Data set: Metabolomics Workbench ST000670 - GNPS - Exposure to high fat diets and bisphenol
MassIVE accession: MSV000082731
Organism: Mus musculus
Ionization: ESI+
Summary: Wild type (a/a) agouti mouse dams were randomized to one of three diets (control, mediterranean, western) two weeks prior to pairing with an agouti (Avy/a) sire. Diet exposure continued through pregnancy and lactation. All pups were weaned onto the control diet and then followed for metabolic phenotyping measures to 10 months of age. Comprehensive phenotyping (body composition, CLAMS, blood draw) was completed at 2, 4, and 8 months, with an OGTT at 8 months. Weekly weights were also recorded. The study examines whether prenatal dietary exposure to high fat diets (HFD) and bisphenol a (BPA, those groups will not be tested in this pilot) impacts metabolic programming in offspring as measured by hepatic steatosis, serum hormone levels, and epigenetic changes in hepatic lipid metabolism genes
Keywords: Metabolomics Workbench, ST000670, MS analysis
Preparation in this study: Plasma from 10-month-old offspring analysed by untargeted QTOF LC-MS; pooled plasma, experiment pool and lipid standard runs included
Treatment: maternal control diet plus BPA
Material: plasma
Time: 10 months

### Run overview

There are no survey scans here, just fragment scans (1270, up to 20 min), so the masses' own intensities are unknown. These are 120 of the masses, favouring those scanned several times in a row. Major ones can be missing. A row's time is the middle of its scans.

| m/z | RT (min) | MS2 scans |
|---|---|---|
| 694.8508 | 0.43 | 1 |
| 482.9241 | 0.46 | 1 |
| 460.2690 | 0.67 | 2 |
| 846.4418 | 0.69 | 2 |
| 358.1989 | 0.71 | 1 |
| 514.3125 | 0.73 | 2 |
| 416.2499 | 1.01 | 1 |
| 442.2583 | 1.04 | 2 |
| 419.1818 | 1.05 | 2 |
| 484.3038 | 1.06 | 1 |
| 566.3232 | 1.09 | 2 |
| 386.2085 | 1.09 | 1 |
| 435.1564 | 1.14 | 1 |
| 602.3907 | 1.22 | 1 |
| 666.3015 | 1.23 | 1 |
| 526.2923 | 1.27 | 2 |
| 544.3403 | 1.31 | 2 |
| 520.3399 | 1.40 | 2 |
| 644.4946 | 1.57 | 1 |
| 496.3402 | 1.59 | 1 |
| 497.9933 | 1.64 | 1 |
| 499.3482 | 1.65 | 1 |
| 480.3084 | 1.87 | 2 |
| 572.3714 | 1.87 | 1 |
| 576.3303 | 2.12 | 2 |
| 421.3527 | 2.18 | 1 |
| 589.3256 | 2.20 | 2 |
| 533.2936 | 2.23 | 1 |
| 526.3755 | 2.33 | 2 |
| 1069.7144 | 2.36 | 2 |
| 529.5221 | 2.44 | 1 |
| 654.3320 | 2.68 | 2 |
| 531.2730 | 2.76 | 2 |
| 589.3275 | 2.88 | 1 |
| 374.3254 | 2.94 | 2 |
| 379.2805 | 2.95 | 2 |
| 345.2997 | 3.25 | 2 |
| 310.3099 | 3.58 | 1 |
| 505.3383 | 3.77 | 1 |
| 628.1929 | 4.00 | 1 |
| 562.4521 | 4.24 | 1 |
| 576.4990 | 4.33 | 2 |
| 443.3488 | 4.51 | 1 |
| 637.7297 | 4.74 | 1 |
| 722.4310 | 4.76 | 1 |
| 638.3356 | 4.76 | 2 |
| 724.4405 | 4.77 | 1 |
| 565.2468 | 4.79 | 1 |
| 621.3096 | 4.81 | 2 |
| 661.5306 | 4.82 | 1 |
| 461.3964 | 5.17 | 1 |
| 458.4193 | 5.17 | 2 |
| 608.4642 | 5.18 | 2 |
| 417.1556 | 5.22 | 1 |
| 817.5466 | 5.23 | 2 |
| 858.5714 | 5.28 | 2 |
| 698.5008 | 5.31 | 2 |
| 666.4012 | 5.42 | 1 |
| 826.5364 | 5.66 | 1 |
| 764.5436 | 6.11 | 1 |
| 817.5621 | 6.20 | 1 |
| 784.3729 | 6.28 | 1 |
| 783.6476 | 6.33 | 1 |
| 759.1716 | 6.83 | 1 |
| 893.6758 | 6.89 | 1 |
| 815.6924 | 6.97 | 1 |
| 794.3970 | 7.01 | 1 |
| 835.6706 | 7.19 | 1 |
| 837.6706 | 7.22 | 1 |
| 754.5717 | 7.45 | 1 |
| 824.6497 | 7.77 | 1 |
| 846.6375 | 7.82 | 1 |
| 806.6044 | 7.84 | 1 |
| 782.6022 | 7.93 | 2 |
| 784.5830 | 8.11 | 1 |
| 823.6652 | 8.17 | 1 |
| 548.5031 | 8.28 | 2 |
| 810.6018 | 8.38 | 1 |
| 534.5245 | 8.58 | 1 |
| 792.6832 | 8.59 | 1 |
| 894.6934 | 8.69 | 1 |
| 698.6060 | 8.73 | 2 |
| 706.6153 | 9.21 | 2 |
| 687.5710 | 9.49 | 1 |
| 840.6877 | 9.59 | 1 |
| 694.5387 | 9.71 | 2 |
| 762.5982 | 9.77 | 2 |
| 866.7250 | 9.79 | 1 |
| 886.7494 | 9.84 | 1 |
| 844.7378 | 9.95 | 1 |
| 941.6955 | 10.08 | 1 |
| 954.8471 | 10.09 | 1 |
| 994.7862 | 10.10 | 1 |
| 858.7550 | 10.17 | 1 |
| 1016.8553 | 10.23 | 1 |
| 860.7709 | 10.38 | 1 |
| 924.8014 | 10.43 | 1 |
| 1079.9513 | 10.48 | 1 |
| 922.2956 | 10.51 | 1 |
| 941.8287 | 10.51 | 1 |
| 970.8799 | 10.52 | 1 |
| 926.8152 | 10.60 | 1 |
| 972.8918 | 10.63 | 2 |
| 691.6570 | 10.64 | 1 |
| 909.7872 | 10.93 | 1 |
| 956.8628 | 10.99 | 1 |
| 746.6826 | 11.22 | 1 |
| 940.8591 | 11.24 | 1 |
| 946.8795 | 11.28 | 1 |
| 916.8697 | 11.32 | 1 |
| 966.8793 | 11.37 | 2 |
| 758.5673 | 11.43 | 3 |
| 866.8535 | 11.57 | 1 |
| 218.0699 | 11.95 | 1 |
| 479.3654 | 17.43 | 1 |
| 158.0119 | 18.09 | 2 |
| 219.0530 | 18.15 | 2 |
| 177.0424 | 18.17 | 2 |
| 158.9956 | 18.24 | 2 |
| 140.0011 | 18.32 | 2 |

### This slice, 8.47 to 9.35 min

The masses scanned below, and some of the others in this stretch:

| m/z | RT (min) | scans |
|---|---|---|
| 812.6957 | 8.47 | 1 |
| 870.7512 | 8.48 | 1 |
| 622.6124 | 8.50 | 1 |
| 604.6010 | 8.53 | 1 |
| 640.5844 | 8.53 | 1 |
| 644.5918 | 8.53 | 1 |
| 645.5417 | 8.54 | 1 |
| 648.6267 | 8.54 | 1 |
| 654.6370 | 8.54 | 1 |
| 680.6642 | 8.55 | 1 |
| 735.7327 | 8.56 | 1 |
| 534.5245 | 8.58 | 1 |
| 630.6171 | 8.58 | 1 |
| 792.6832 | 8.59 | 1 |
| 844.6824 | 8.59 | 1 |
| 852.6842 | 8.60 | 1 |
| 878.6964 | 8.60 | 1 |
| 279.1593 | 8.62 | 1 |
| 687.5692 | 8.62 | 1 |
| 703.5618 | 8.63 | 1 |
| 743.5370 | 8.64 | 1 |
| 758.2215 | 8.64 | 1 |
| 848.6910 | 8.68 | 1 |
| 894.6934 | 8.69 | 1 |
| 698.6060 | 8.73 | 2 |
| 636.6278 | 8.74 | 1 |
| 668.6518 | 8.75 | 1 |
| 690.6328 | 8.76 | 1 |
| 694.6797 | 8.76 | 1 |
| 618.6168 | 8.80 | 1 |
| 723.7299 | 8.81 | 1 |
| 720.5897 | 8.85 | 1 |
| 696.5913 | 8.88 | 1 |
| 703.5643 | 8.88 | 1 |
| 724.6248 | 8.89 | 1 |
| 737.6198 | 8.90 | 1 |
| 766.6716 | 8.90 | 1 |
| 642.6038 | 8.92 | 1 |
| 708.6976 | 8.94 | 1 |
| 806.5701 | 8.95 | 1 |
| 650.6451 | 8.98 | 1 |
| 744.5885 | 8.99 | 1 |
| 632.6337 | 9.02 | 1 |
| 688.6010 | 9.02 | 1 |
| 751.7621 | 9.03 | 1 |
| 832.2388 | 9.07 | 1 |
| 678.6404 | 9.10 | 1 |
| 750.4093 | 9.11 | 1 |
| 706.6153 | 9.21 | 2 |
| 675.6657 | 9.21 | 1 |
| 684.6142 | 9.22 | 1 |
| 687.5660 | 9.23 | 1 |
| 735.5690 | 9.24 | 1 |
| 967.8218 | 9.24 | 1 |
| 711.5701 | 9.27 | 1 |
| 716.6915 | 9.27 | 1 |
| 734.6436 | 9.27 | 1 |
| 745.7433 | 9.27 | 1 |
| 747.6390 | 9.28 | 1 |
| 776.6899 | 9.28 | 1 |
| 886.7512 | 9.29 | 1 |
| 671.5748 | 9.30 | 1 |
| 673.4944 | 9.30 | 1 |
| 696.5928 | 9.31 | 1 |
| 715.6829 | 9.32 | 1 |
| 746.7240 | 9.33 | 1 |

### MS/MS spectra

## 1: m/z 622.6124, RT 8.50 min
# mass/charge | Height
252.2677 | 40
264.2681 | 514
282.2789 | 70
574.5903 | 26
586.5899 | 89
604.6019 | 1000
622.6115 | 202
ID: The fragments point to ceramide: Cer 18:1;O2/22:0, C40H79NO3, [M+H]+.
Fragment ions:
  252.2677 C17H34N+
  264.2681 C18H34N+
  282.2789 C18H36NO+
  586.5899 C40H76NO+
  604.6019 C40H78NO2+
  622.6115 C40H80NO3+ precursor

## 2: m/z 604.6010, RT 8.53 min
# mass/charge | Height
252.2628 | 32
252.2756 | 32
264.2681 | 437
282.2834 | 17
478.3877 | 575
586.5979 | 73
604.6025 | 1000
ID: Comes out with scan 1, and the two masses fit one molecule, C40H79NO3, as [M+H]+ there and [M+H-H2O]+ here. The ion is then C40H78NO2+.

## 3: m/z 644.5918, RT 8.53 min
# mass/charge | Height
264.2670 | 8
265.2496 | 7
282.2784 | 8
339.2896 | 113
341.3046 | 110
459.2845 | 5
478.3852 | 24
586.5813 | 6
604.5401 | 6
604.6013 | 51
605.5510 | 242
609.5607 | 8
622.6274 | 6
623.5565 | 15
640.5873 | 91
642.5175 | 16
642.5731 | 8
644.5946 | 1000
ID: Elutes with scan 1, and the two masses fit one molecule, C40H79NO3, as [M+H]+ there and [M+Na]+ here. That would make the ion C40H79NNaO3+.

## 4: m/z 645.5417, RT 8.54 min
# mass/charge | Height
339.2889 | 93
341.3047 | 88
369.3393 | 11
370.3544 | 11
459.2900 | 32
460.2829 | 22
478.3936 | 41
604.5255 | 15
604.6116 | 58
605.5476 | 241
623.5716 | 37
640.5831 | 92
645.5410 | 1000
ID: Likely formula C39H74O5 ([M+Na]+, ion C39H74NaO5+). (p = 0.94). Likely class: Glycerolipids.
Fragment ions:
  341.3047 C21H41O3+
  645.5410 C39H74NaO5+ precursor

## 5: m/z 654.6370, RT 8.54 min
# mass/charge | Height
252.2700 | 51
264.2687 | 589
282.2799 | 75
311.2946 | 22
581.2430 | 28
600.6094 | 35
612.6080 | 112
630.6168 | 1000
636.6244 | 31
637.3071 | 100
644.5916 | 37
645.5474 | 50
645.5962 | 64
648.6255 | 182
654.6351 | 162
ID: Best ion formula, uncertain: C41H84NO4+. Much of the strong signal is not assigned to this ion.

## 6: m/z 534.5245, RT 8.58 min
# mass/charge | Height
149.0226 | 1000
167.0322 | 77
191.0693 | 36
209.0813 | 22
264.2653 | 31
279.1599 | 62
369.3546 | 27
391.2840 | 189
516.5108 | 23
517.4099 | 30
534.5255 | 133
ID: Best ion formula, uncertain: C35H68NO2+. A better scan would help confirm this. Much of the strong signal is not assigned to this ion.

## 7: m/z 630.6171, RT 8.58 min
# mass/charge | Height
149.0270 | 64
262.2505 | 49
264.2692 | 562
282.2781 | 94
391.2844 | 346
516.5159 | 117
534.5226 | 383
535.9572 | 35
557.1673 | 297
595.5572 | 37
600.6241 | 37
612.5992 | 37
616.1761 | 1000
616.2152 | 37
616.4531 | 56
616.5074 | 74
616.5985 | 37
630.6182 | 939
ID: Best ion formula, uncertain: C42H80NO2+.

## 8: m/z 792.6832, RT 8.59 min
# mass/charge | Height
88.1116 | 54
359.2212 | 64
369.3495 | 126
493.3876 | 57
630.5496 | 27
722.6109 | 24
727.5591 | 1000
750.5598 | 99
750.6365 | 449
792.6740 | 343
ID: Precursor loses C3H6 to 750.6365. Small ions: 88.1116 C5H14N+. No confident formula. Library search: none.

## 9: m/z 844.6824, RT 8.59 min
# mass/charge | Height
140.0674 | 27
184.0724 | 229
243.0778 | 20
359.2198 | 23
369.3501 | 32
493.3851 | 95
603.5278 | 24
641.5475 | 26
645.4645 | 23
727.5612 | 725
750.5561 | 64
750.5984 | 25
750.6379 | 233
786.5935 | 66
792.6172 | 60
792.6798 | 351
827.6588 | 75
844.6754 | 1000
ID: A weak lead: PC 40:1, C48H94NO8P, [M+H]+. A better scan would help confirm this. (p = 0.66).
Fragment ions:
  184.0724 C5H15NO4P+
  369.3501 C27H45+
  493.3851 C30H53O5+
  727.5612 C42H80O7P+
  750.6379 C42H89NO7P+
  844.6754 C48H95NO8P+ precursor

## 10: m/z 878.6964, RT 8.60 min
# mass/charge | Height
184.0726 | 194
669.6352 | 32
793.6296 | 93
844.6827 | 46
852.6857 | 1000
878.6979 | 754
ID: Probably PC O-44:5, C52H96NO7P, as [M+H]+. (p = 0.83).
Fragment ions:
  184.0726 C5H15NO4P+
  793.6296 C51H86O4P+
  852.6857 C50H95NO7P+
  878.6979 C52H97NO7P+ precursor

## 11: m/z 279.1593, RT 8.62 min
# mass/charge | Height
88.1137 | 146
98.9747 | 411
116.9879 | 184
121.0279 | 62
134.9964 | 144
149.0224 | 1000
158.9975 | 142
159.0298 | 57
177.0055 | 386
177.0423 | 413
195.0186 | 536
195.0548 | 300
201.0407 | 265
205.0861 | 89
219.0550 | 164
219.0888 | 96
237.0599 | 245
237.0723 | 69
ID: Likely formula C16H22O4 ([M+H]+, ion C16H23O4+). Much of the strong signal is not assigned to this ion.

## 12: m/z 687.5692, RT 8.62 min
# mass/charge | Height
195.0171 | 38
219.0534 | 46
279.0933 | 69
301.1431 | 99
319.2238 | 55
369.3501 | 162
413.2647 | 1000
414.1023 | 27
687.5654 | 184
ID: Best ion formula, uncertain: C47H75O3+. A better scan would help confirm this. Much of the strong signal is not assigned to this ion.

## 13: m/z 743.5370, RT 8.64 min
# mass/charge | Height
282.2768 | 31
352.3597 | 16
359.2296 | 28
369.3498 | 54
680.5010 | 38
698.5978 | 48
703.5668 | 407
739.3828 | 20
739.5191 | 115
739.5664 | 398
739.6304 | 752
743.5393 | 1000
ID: Best ion formula, uncertain: C47H76KO4+. This ion alone may not settle the call.

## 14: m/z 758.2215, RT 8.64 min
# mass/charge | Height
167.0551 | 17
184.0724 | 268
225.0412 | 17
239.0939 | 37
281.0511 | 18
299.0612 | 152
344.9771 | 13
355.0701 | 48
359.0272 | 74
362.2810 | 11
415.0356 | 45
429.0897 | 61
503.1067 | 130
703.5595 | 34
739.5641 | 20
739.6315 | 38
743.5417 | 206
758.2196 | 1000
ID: Likely siloxane background ion. (p = 0.95)

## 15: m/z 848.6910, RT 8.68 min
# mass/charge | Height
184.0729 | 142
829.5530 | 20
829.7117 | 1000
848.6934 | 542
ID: Best ion formula, uncertain: C49H95NNaO8+. This ion alone may not settle the call. Much of the strong signal is not assigned to this ion.

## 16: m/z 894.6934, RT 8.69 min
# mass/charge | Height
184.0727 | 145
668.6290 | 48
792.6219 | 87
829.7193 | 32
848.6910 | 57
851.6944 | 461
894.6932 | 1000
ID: Best ion formula, uncertain: C52H97NO8P+.

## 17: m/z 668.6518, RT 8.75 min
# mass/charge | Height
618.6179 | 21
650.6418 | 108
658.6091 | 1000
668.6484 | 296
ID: Ion formula C42H86NO4+; adduct and structure open. Much of the strong signal is not assigned to this ion.

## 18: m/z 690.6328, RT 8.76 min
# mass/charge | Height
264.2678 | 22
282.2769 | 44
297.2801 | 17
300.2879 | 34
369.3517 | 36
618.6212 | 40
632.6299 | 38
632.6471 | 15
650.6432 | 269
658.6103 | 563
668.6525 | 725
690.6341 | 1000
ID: Ion formula C42H85NNaO4+; adduct and structure open. (p = 0.95). Likely class: Sphingolipids. This ion alone may not settle the call.
Fragment ions:
  282.2769 C18H36NO+
  300.2879 C18H38NO2+
  369.3517 C27H45+
  618.6212 C41H80NO2+
  650.6432 C42H84NO3+
  658.6103 C41H81NNaO3+
  690.6341 C42H85NNaO4+ precursor

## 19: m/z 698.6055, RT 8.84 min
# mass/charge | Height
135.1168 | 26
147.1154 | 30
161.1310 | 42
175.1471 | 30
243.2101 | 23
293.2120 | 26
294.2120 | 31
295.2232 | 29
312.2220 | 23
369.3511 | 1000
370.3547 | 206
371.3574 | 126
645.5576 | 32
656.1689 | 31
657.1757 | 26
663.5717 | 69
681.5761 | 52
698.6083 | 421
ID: Likely formula C45H76O4 ([M+NH4]+, ion C45H80NO4+). (p = 0.93). Likely class: Steroids and steroid derivatives.
Fragment ions:
  369.3511 C27H45+
  663.5717 C45H75O3+
  681.5761 C45H77O4+
  698.6083 C45H80NO4+ precursor

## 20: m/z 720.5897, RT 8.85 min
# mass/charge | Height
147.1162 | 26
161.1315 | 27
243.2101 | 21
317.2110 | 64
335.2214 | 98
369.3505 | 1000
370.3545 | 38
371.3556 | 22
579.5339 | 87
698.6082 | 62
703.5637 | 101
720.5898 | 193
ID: Ion formula C45H79NNaO4+; adduct and structure open. This ion alone may not settle the call. (p = 0.91).
Fragment ions:
  317.2110 C20H29O3+
  335.2214 C20H31O4+
  703.5637 C45H76NaO4+
  720.5898 C45H79NNaO4+ precursor

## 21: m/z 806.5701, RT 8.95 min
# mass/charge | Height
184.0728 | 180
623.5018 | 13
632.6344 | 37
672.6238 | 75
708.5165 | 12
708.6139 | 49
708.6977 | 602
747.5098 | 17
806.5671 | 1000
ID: Best ion formula, uncertain: C46H81NO8P+.

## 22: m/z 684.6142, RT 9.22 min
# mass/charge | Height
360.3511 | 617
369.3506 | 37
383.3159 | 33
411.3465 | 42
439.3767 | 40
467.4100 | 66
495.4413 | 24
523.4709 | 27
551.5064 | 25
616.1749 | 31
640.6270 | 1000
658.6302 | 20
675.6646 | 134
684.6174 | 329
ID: Ion formula C41H82NO6+; adduct and structure open. (p = 0.95). Likely class: Glycerolipids.
Fragment ions:
  411.3465 C25H47O4+
  439.3767 C27H51O4+
  467.4100 C29H55O4+
  640.6270 C40H82NO4+
  684.6174 C41H82NO6+ precursor

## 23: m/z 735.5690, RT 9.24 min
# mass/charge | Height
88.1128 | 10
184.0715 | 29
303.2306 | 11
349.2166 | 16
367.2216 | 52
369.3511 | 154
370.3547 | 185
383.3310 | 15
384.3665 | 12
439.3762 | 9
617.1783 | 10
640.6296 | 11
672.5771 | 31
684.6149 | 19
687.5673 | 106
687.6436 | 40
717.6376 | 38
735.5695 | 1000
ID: A weak lead: CE 22:6;O, C49H76O3, [M+Na]+. This ion alone may not settle the call. (p = 0.68).
Fragment ions:
  349.2166 C24H29O2+
  367.2216 C22H32NaO3+
  383.3310 C27H43O+
  735.5695 C49H76NaO3+ precursor

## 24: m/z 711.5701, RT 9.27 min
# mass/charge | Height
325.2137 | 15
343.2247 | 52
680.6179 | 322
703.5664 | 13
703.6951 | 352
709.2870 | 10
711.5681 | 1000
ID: Best ion formula, uncertain: C47H76NaO3+. A better scan would help confirm this.

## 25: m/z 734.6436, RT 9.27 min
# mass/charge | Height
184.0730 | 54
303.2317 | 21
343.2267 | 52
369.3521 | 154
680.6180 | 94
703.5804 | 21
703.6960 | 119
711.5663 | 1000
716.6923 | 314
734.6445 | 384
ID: Best ion formula, uncertain: C49H84NO3+. A better scan would help confirm this. Much of the strong signal is not assigned to this ion.

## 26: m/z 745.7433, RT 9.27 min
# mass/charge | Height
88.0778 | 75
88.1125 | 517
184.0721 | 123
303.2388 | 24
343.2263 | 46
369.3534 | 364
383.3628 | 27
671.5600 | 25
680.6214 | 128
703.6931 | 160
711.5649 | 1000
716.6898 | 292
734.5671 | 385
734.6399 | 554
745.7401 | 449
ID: Precursor loses C3H6 to 703.6931. Small ions: 88.1125 C5H14N+. No confident formula. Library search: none.

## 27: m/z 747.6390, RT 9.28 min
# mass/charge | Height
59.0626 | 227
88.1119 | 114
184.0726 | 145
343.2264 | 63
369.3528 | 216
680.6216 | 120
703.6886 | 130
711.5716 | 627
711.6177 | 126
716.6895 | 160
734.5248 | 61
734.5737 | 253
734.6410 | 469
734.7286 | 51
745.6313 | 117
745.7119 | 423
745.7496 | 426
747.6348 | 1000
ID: Ion formula C49H83N2O3+; adduct and structure open. This ion alone may not settle the call. Much of the strong signal is not assigned to this ion.

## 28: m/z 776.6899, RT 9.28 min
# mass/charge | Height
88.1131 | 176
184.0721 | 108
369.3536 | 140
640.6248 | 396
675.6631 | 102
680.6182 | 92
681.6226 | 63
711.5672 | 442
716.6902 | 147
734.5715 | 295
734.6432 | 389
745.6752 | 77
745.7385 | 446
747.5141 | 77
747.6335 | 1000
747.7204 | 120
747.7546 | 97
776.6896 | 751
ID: Precursor loses C3H6 to 734.6432. Small ions: 88.1131 C5H14N+. No confident formula. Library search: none.

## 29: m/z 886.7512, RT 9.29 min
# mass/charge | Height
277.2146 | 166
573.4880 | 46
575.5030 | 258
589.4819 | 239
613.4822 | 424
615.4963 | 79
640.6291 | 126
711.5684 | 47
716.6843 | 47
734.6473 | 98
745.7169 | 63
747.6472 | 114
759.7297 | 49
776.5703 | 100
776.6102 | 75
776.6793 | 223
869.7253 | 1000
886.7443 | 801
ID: Ion formula C55H100NO7+; adduct and structure open. (p = 0.99). Likely class: Glycerolipids.
Fragment ions:
  277.2146 C18H29O2+
  573.4880 C37H65O4+
  575.5030 C37H67O4+
  589.4819 C37H65O5+
  613.4822 C39H65O5+
  615.4963 C39H67O5+
  745.7169 C53H93O+
  747.6472 C47H87O6+
  776.6793 C48H90NO6+
  869.7253 C55H97O7+
  886.7443 C55H100NO7+ precursor

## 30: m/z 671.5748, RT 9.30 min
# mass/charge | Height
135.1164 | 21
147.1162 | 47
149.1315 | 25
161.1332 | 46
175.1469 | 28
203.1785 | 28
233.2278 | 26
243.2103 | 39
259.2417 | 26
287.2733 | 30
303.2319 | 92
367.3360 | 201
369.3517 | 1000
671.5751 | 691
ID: Probably CE 20:5, C47H74O2, as [M+H]+. (p = 0.75).
Fragment ions:
  147.1162 C11H15+
  161.1332 C12H17+
  303.2319 C20H31O2+
  367.3360 C27H43+
  369.3517 C27H45+
  671.5751 C47H75O2+ precursor

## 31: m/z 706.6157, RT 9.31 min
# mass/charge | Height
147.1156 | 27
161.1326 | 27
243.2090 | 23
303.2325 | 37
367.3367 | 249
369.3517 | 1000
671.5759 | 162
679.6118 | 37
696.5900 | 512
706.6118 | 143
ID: [M+NH4]+ of CE 20:4;O, C47H76O3. (p = 0.92).
Fragment ions:
  367.3367 C27H43+
  369.3517 C27H45+
  671.5759 C47H75O2+
  706.6118 C47H80NO3+ precursor

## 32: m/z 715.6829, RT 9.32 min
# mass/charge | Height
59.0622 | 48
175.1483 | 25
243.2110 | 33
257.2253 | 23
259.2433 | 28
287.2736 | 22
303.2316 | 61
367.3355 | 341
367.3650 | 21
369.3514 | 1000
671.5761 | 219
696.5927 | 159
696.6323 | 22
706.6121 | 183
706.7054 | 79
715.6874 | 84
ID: Tentative formulas, best first: C44H91O6+, score 0.27. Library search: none.

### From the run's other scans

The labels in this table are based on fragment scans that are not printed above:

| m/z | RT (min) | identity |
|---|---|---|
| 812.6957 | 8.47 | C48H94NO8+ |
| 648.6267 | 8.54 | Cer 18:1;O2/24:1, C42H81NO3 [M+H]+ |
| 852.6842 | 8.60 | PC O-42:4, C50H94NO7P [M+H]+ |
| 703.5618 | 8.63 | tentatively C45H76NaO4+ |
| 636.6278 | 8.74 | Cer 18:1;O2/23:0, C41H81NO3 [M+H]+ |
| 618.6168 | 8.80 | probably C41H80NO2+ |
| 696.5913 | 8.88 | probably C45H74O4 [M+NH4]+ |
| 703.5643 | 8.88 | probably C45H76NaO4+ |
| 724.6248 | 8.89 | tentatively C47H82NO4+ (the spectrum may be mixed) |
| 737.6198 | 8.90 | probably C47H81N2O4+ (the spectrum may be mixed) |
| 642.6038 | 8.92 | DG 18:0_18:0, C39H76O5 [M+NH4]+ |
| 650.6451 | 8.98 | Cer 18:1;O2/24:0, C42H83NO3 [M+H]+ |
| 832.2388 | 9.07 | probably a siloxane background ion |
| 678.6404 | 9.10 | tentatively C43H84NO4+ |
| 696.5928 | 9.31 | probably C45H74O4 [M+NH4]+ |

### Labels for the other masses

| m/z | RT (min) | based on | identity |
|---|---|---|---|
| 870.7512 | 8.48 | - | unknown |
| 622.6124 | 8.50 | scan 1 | Cer 18:1;O2/22:0, C40H79NO3 [M+H]+ |
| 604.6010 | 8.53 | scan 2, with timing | probably [M+H-H2O]+ of the molecule that gives 622.6124 (Cer 18:1;O2/22:0) |
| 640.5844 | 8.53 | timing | probably [M+NH4]+ of the molecule that gives 645.5417 (C39H74O5) |
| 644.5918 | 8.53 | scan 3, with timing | probably [M+Na]+ of the molecule that gives 622.6124 (Cer 18:1;O2/22:0) |
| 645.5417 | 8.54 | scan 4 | probably C39H74O5 [M+Na]+ |
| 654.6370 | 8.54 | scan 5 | tentatively C41H84NO4+ (the spectrum may be mixed) |
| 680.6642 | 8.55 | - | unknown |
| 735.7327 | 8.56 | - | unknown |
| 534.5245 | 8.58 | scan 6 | tentatively C35H68NO2+ (the spectrum may be mixed) |
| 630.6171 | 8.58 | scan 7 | tentatively C42H80NO2+ |
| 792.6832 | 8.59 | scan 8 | unknown |
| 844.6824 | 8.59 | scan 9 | tentatively PC 40:1, C48H94NO8P [M+H]+ |
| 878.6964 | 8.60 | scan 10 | likely PC O-44:5, C52H96NO7P [M+H]+ |
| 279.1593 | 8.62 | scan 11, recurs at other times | probably C16H22O4 [M+H]+ (the spectrum may be mixed) (perhaps background, or a peak's tail) |
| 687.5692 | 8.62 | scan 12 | tentatively C47H75O3+ (the spectrum may be mixed) |
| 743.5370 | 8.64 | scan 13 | tentatively C47H76KO4+ |
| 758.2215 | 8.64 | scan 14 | probably a siloxane background ion |
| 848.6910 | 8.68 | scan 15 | tentatively C49H95NNaO8+ (the spectrum may be mixed) |
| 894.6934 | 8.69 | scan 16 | tentatively C52H97NO8P+ |
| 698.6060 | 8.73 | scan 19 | probably C45H76O4 [M+NH4]+ |
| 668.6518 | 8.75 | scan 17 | probably C42H86NO4+ (the spectrum may be mixed) |
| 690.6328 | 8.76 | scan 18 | probably C42H85NNaO4+ |
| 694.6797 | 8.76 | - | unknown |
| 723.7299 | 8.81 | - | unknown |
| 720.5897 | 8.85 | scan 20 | probably C45H79NNaO4+ |
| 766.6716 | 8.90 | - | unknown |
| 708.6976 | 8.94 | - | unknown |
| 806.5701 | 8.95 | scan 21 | tentatively C46H81NO8P+ |
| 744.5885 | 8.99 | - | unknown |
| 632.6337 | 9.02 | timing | probably [M+H-H2O]+ of the molecule that gives 650.6451 (Cer 18:1;O2/24:0) |
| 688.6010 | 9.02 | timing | probably [M+K]+ of the molecule that gives 650.6451 (Cer 18:1;O2/24:0) |
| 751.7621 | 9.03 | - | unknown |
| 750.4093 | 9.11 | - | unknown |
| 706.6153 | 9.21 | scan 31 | CE 20:4;O, C47H76O3 [M+NH4]+ |
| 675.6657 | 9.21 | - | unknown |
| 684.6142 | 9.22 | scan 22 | C41H82NO6+ |
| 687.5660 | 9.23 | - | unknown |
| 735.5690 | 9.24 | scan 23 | tentatively CE 22:6;O, C49H76O3 [M+Na]+ |
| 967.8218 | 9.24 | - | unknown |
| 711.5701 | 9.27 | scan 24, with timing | probably [M+Na]+ of the molecule that gives 706.6153 (CE 20:4;O) |
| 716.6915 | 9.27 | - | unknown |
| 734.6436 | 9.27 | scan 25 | tentatively C49H84NO3+ (the spectrum may be mixed) |
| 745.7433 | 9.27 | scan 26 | unknown |
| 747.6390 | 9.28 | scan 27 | probably C49H83N2O3+ (the spectrum may be mixed) |
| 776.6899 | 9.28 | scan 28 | unknown |
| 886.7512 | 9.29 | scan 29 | C55H100NO7+ |
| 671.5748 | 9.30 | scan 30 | likely CE 20:5, C47H74O2 [M+H]+ |
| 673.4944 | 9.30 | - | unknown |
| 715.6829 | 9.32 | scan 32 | unknown |
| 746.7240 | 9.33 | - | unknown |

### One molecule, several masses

- At 8.50 min, 3 masses probably come from one molecule, Cer 18:1;O2/22:0 (C40H79NO3): 622.6124 [M+H]+, 644.5918 [M+Na]+ and 604.6010 [M+H-H2O]+.
- At 8.54 min, 2 masses probably come from one molecule, C39H74O5: 645.5417 [M+Na]+ and 640.5844 [M+NH4]+.
- At 8.98 min, 3 masses probably come from one molecule, Cer 18:1;O2/24:0 (C42H83NO3): 650.6451 [M+H]+, 688.6010 [M+K]+ and 632.6337 [M+H-H2O]+.
- At 9.21 min, 2 masses probably come from one molecule, CE 20:4;O (C47H76O3): 706.6153 [M+NH4]+ and 711.5701 [M+Na]+.